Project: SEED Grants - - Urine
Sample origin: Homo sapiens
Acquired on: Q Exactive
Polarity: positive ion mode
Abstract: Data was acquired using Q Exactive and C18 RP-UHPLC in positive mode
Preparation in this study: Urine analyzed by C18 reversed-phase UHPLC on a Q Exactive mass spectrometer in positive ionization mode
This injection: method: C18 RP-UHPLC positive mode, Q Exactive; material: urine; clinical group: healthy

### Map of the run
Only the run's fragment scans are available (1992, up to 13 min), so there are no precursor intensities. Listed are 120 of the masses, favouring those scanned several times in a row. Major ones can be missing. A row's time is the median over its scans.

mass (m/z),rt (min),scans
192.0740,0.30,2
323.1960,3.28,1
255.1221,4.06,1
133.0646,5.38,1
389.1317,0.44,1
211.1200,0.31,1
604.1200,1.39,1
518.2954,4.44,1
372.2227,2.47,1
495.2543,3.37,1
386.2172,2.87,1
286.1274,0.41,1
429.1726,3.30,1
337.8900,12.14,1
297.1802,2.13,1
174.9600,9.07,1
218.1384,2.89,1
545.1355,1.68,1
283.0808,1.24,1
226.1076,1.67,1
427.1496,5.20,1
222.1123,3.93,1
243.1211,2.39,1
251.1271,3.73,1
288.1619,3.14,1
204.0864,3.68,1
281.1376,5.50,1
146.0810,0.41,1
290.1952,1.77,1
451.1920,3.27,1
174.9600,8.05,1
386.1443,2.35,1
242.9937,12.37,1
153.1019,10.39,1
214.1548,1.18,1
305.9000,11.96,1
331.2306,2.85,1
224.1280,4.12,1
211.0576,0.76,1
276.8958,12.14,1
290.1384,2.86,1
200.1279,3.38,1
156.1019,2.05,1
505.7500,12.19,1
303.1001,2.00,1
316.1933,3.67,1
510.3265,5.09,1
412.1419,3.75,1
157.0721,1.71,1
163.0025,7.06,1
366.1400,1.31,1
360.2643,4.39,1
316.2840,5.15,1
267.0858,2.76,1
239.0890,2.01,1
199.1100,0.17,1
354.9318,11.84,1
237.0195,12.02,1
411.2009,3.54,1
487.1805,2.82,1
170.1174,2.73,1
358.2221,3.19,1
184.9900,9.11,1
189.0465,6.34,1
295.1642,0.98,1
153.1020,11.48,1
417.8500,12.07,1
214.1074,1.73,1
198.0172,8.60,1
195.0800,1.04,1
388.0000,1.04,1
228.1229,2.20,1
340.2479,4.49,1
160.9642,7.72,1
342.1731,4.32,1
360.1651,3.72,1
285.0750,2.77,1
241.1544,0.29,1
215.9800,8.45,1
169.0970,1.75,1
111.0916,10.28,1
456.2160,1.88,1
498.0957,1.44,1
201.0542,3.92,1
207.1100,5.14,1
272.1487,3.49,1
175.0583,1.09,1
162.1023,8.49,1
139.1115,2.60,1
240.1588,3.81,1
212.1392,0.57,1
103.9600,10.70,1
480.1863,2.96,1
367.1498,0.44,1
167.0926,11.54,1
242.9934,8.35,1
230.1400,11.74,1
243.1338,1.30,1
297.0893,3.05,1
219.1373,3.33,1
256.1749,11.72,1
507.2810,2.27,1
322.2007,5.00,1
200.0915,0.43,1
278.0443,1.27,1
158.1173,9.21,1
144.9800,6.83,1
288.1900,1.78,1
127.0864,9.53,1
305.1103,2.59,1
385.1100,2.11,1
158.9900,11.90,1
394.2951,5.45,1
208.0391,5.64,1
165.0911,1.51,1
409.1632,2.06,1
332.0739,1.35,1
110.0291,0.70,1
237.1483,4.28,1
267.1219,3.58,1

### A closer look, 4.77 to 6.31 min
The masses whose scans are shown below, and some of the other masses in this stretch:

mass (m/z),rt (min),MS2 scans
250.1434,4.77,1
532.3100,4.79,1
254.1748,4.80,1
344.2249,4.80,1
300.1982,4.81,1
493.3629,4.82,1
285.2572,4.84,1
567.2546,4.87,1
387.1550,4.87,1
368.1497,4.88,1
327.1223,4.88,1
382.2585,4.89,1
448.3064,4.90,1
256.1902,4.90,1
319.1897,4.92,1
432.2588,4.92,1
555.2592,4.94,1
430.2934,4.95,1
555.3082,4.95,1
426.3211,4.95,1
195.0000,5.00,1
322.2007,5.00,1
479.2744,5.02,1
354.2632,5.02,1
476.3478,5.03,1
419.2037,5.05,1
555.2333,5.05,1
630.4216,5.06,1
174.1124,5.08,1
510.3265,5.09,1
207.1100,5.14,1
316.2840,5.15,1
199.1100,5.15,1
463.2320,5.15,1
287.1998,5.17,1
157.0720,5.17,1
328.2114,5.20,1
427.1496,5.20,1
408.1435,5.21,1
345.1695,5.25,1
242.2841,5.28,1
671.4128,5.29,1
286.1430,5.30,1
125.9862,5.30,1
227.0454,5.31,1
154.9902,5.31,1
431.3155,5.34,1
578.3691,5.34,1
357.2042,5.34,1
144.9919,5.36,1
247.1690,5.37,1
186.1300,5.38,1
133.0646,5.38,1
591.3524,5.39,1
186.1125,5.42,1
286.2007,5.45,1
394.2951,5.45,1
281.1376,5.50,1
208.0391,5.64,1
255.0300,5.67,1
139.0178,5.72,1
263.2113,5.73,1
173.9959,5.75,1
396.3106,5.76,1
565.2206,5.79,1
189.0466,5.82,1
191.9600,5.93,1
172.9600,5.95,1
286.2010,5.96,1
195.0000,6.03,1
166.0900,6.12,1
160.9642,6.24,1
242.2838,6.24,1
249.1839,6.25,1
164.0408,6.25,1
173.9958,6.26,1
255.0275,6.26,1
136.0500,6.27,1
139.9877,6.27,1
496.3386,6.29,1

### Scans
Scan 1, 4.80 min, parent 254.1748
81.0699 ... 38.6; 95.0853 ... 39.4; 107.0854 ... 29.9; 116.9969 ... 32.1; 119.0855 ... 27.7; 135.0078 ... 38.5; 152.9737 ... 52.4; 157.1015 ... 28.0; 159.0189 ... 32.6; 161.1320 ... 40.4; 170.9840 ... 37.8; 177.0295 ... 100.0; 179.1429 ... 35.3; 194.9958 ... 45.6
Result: Best ion formula, uncertain: C14H24NO3+. Estimated probability 0.63.
Fragment ions: 81.0699 C6H9+; 95.0853 C7H11+; 107.0854 C8H11+; 119.0855 C9H11+; 157.1015 C12H13+; 161.1320 C12H17+ (C2H7NO3 lost); 179.1429 C12H19O+ (C2H5NO2 lost)

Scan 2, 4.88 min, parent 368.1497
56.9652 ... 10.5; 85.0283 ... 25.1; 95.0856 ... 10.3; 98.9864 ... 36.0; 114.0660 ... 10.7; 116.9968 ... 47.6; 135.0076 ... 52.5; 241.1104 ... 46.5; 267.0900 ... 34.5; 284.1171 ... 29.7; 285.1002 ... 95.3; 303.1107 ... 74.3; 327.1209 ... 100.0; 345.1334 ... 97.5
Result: Fragments with one fitting formula: 114.0660 C4H8N3O+, 95.0856 C7H11+, 85.0283 C4H5O2+.

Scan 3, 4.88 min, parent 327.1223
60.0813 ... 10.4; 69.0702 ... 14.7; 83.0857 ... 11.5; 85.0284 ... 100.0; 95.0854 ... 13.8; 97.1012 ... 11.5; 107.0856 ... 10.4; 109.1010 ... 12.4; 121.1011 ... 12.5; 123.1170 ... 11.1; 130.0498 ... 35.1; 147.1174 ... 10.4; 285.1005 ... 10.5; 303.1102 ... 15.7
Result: Best ion formula, uncertain: C19H19O5+. Another ion of the same compound would help confirm this. Estimated probability 0.88.
Fragment ions: 69.0702 C5H9+; 83.0857 C6H11+; 85.0284 C4H5O2+; 95.0854 C7H11+; 97.1012 C7H13+; 107.0856 C8H11+; 109.1010 C8H13+; 121.1011 C9H13+; 147.1174 C11H15+

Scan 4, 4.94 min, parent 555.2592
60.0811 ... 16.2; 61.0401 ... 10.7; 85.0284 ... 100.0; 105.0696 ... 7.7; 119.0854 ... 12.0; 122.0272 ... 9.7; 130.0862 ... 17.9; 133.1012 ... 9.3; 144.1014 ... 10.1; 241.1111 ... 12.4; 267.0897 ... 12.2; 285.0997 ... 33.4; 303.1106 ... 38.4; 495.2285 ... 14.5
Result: Fragments with one fitting formula: 133.1012 C10H13+, 130.0862 C6H12NO2+, 119.0854 C9H11+, 105.0696 C8H9+, 85.0284 C4H5O2+, 60.0811 C3H10N+. Possible markers: 85.0284 (the acylcarnitine marker).

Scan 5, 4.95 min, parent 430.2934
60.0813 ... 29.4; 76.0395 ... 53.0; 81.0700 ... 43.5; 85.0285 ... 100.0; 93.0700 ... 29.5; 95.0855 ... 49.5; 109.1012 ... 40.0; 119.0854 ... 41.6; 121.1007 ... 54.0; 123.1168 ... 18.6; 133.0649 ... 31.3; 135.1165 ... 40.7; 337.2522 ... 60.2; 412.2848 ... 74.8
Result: The ion is C26H40NO4+. Estimated probability 0.96. Likely class: Steroids and steroid derivatives. This scan alone may not settle the call.
Fragment ions: 60.0813 C3H10N+; 76.0395 C2H6NO2+; 81.0700 C6H9+; 85.0285 C4H5O2+; 93.0700 C7H9+; 95.0855 C7H11+; 109.1012 C8H13+; 119.0854 C9H11+; 121.1007 C9H13+; 123.1168 C9H15+; 133.0649 C9H9O+; 135.1165 C10H15+; 337.2522 C24H33O+ (C2H7NO3 lost); 412.2848 C26H38NO3+ (H2O lost)

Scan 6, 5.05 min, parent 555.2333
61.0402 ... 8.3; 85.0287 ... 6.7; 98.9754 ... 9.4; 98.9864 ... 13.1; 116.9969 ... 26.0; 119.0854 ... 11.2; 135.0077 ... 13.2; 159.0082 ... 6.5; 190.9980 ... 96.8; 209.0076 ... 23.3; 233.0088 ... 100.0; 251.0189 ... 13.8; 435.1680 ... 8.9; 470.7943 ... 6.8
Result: Fragments with one fitting formula: 119.0854 C9H11+, 85.0287 C4H5O2+.

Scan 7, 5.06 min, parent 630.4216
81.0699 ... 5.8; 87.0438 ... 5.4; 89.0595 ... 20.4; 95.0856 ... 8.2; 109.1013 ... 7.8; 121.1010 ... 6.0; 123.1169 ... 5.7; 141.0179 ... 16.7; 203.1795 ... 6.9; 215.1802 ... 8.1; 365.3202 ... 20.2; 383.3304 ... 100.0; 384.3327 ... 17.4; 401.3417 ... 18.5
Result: C33H60NO10+; most likely C33H56O10 as [M+NH4]+. No structure assigned. Some main peaks are unassigned, so the spectrum may be mixed.

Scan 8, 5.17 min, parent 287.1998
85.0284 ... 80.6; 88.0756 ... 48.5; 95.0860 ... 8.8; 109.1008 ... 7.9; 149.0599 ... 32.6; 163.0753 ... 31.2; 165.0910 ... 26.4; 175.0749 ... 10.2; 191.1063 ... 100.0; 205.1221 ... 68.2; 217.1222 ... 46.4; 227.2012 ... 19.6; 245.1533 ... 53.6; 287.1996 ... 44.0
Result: The ion is C19H27O2+. Estimated probability 0.99. Likely class: Prenol lipids.
Fragment ions: 85.0284 C4H5O2+; 95.0860 C7H11+; 109.1008 C8H13+; 149.0599 C9H9O2+; 163.0753 C10H11O2+; 165.0910 C10H13O2+; 175.0749 C11H11O2+; 191.1063 C12H15O2+ (C7H12 lost); 205.1221 C13H17O2+ (C6H10 lost); 217.1222 C14H17O2+ (C5H10 lost); 245.1533 C16H21O2+ (C3H6 lost); 287.1996 precursor

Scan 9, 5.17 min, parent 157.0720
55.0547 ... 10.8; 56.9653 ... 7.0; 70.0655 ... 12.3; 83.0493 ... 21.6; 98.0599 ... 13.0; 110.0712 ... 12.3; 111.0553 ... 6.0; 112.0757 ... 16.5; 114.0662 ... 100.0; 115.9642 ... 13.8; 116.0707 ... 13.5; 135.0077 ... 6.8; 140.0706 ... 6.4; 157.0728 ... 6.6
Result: C5H9N4O2+; most likely C5H8N4O2 as [M+H]+. No structure assigned. Estimated probability 0.95.
Fragment ions: 70.0655 C4H8N+ (CHN3O2 lost); 114.0662 C4H8N3O+ (HNCO lost); 157.0728 precursor

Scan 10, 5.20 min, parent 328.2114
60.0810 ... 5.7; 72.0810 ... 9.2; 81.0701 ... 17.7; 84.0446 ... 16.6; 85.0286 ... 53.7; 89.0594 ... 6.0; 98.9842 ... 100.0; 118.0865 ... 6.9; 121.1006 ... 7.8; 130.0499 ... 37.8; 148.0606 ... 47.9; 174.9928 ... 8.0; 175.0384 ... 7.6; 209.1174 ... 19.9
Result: Lipid: CAR 10:2;O (C17H29NO5, [M+H]+).
Fragment ions: 60.0810 C3H10N+; 72.0810 C4H10N+; 81.0701 C6H9+; 84.0446 C4H6NO+; 85.0286 C4H5O2+; 118.0865 C5H12NO2+; 121.1006 C9H13+; 130.0499 C5H8NO3+; 148.0606 C5H10NO4+; 175.0384 C10H7O3+; 209.1174 C12H17O3+

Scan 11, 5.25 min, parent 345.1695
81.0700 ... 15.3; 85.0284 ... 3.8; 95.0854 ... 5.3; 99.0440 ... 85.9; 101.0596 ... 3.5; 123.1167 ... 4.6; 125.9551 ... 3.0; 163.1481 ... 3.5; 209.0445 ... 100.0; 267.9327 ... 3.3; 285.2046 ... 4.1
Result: Best ion formula, uncertain: C20H25O5+. Estimated probability 0.88. Likely class: Prenol lipids.
Fragment ions: 81.0700 C6H9+; 95.0854 C7H11+; 99.0440 C5H7O2+; 123.1167 C9H15+; 209.0445 C10H9O5+

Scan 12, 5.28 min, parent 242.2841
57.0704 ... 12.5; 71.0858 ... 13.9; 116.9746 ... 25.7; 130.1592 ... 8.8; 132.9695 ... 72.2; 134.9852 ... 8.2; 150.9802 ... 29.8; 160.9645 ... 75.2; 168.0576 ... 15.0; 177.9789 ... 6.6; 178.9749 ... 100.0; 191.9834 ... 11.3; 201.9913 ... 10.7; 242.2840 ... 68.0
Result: The ion is C16H36N+. Some main peaks are unassigned, so the spectrum may be mixed.

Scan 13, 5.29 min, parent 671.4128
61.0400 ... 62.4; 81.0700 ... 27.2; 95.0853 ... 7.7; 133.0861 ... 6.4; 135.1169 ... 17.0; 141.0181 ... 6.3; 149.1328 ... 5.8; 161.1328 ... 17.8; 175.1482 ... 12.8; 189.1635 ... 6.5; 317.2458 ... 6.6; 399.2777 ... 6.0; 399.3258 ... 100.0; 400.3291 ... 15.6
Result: Fragments with one fitting formula: 161.1328 C12H17+, 149.1328 C11H17+, 135.1169 C10H15+, 133.0861 C6H13O3+, 95.0853 C7H11+, 81.0700 C6H9+.

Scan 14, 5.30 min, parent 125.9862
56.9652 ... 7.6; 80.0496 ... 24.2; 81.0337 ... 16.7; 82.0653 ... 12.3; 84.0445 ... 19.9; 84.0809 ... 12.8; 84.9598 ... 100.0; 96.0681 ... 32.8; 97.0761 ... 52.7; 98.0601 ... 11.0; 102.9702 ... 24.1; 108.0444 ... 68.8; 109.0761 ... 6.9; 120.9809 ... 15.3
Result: Unassigned.

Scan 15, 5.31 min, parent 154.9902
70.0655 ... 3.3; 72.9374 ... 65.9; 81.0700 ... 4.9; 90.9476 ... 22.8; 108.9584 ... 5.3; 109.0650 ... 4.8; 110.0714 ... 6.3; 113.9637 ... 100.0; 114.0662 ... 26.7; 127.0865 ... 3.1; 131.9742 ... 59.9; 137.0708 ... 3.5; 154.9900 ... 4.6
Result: Reads as inorganic or metal-containing ion. Estimated probability 0.80.

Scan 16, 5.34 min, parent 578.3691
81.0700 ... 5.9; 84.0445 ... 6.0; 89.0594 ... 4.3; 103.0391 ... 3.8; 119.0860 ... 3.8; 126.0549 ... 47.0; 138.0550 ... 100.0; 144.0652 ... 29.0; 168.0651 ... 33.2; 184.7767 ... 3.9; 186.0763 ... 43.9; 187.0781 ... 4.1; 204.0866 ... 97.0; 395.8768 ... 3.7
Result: Best ion formula, uncertain: C32H52NO8+. Estimated probability 0.66.
Fragment ions: 81.0700 C6H9+; 84.0445 C4H6NO+; 126.0549 C6H8NO2+; 138.0550 C7H8NO2+; 144.0652 C6H10NO3+; 168.0651 C8H10NO3+; 186.0763 C8H12NO4+; 204.0866 C8H14NO5+

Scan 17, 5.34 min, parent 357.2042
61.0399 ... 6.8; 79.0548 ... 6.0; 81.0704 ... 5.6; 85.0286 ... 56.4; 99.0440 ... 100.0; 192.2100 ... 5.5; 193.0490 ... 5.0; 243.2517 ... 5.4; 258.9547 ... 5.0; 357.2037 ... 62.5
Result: Best ion formula, uncertain: C20H30NaO4+. This scan alone may not settle the call. Estimated probability 0.71.
Fragment ions: 79.0548 C6H7+; 81.0704 C6H9+; 85.0286 C4H5O2+; 99.0440 C5H7O2+; 193.0490 C10H9O4+; 357.2037 precursor

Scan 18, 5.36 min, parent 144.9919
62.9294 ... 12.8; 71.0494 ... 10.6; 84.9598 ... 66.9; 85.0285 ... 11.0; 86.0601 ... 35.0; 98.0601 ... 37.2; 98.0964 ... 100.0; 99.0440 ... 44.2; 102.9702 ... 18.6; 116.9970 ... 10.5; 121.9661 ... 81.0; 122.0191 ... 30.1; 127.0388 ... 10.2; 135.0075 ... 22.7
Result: Neutral losses: CO to 116.9970.

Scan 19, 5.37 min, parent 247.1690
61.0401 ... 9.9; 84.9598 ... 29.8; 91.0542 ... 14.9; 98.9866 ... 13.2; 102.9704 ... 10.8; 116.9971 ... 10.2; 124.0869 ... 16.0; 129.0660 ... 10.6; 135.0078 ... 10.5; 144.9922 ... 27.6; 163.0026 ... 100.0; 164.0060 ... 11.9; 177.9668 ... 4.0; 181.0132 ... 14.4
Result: The ion is C16H23O2+. This scan alone may not settle the call. Some main peaks are unassigned, so the spectrum may be mixed.

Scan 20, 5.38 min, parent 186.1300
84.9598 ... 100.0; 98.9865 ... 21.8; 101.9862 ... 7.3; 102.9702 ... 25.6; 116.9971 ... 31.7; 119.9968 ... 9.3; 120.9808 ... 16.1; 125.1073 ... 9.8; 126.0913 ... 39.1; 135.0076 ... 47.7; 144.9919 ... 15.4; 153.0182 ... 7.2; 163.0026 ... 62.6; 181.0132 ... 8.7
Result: No confident match or formula.

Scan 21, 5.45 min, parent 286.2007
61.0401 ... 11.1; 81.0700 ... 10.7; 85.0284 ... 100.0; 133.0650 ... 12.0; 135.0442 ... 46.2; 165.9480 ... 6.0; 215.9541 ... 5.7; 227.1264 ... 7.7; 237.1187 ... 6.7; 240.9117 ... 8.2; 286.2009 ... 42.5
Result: Best ion formula, uncertain: C15H28NO4+. Estimated probability 0.74.
Fragment ions: 81.0700 C6H9+; 85.0284 C4H5O2+; 133.0650 C9H9O+; 135.0442 C8H7O2+; 286.2009 precursor

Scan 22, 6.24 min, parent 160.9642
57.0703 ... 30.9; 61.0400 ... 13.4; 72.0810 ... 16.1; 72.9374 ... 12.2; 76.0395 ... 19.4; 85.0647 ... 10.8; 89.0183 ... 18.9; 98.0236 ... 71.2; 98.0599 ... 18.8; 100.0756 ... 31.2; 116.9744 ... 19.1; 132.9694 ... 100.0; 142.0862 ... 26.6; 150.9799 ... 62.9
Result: Neutral losses: CO to 132.9694, CO2 to 116.9744.

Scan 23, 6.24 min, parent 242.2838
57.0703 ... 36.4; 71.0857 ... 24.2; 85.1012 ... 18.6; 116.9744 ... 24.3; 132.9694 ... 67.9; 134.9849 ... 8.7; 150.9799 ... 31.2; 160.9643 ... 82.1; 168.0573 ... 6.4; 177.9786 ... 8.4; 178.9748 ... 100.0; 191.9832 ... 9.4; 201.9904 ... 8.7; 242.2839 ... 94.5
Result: The ion is C16H36N+. Some main peaks are unassigned, so the spectrum may be mixed.

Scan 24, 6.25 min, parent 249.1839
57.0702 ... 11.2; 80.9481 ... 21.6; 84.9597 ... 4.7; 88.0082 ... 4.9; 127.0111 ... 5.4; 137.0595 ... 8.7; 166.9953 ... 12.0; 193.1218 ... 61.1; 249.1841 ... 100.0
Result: [M+H]+ of C16H24O2; best candidate, uncertain: 3',5'-Bis(tert-butyl)-4'-hydroxyacetophenone, CC(=O)c1cc(C(C)(C)C)c(O)c(C(C)(C)C)c1. This scan alone may not settle the call. Estimated probability 0.52.
Fragment ions: 57.0702 C4H9+; 137.0595 C8H9O2+; 193.1218 C12H17O2+ (C4H8 lost); 249.1841 precursor
Structure candidates for C16H24O2 [M+H]+, most likely first: 3',5'-Bis(tert-butyl)-4'-hydroxyacetophenone, CC(=O)c1cc(C(C)(C)C)c(O)c(C(C)(C)C)c1 0.52; other 0.48

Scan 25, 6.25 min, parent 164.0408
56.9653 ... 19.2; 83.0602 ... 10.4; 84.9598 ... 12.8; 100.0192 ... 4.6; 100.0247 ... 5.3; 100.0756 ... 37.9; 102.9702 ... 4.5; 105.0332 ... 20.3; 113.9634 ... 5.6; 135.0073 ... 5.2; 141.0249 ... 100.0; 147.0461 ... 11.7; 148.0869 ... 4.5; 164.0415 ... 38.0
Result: No annotation.

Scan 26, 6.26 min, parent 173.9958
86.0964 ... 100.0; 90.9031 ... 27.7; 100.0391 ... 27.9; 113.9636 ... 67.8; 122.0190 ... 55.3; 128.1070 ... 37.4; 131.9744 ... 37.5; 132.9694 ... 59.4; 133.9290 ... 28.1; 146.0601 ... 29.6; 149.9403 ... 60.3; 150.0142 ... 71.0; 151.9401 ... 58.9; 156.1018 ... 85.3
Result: No annotation.

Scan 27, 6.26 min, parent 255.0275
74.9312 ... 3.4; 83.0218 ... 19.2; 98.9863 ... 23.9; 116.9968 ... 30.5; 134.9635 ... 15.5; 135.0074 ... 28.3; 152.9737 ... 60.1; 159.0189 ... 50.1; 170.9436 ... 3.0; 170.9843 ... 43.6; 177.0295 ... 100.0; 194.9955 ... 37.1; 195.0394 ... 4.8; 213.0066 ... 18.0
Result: Tentative formulas, best first: C9H8ClN4O3+ 0.17.

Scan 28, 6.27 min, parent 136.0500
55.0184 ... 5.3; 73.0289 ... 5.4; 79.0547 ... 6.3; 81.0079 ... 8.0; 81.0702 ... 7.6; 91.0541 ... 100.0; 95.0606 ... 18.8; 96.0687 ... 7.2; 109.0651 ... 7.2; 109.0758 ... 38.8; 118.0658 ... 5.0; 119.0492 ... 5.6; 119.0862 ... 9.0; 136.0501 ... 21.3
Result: Fragments with one fitting formula: 91.0541 C7H7+, 81.0702 C6H9+, 73.0289 C3H5O2+, 55.0184 C3H3O+. Possible markers: 91.0541 (benzyl or tropylium).

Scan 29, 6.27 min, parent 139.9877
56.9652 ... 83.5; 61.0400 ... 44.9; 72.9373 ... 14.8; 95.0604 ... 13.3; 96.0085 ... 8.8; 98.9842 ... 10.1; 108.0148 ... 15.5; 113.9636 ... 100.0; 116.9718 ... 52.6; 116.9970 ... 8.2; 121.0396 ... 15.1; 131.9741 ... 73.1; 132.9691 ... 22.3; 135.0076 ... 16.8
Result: No confident match or formula.

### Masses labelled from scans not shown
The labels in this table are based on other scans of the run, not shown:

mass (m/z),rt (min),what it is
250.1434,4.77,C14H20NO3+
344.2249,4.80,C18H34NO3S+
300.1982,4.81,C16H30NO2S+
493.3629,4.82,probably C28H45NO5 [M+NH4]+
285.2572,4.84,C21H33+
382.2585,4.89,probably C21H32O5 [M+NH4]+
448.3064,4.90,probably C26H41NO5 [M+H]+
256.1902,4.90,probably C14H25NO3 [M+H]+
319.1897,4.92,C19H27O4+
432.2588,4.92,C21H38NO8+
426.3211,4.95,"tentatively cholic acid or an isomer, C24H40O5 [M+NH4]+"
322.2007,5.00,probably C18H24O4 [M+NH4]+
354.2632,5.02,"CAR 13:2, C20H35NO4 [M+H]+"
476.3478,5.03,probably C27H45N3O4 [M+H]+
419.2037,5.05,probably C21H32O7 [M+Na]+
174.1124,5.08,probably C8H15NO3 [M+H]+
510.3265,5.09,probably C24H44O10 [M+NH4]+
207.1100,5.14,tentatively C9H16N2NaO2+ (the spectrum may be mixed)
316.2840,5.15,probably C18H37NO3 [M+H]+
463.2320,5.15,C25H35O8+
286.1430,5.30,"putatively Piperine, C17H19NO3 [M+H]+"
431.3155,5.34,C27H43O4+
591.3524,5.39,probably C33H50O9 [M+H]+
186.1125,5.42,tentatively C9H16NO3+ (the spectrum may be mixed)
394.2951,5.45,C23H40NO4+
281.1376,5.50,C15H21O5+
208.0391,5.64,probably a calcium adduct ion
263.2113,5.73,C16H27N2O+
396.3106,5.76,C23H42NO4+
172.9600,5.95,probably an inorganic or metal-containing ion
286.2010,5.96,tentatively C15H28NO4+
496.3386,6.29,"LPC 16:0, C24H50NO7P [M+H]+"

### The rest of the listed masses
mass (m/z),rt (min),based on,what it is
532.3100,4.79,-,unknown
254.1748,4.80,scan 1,tentatively C14H24NO3+
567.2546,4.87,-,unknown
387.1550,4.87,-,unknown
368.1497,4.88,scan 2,unknown
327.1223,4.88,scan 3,tentatively C19H19O5+
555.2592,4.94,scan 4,unknown
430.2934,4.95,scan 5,probably C26H40NO4+
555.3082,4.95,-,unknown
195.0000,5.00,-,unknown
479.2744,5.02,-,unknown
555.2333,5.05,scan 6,unknown
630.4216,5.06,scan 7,probably C33H56O10 [M+NH4]+ (the spectrum may be mixed)
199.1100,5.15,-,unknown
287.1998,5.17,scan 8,C19H27O2+
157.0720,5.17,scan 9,probably C5H8N4O2 [M+H]+
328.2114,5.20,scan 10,"CAR 10:2;O, C17H29NO5 [M+H]+"
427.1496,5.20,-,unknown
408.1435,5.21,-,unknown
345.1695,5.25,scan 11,tentatively C20H25O5+
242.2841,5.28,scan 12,probably C16H36N+ (the spectrum may be mixed)
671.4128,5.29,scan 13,unknown
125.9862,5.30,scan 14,unknown
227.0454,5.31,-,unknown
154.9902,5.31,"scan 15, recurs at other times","probably an inorganic or metal-containing ion (perhaps background, or a peak's tail)"
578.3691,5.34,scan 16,tentatively C32H52NO8+
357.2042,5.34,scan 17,tentatively C20H30NaO4+
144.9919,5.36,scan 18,unknown
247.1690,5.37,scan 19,probably C16H23O2+ (the spectrum may be mixed)
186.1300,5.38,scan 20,unknown
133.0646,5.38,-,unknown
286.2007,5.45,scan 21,tentatively C15H28NO4+
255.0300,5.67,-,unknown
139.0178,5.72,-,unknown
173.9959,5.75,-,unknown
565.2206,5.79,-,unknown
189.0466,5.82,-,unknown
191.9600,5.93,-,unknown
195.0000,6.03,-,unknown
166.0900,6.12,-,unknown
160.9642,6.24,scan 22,unknown
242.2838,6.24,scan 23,probably C16H36N+ (the spectrum may be mixed)
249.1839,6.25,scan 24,"tentatively 3',5'-Bis(tert-butyl)-4'-hydroxyacetophenone, C16H24O2 [M+H]+, usually a lab contaminant"
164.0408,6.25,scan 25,unknown
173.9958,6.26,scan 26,unknown
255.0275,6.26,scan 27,unknown
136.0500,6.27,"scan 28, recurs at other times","unknown (perhaps background, or a peak's tail)"
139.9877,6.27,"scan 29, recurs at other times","unknown (perhaps background, or a peak's tail)"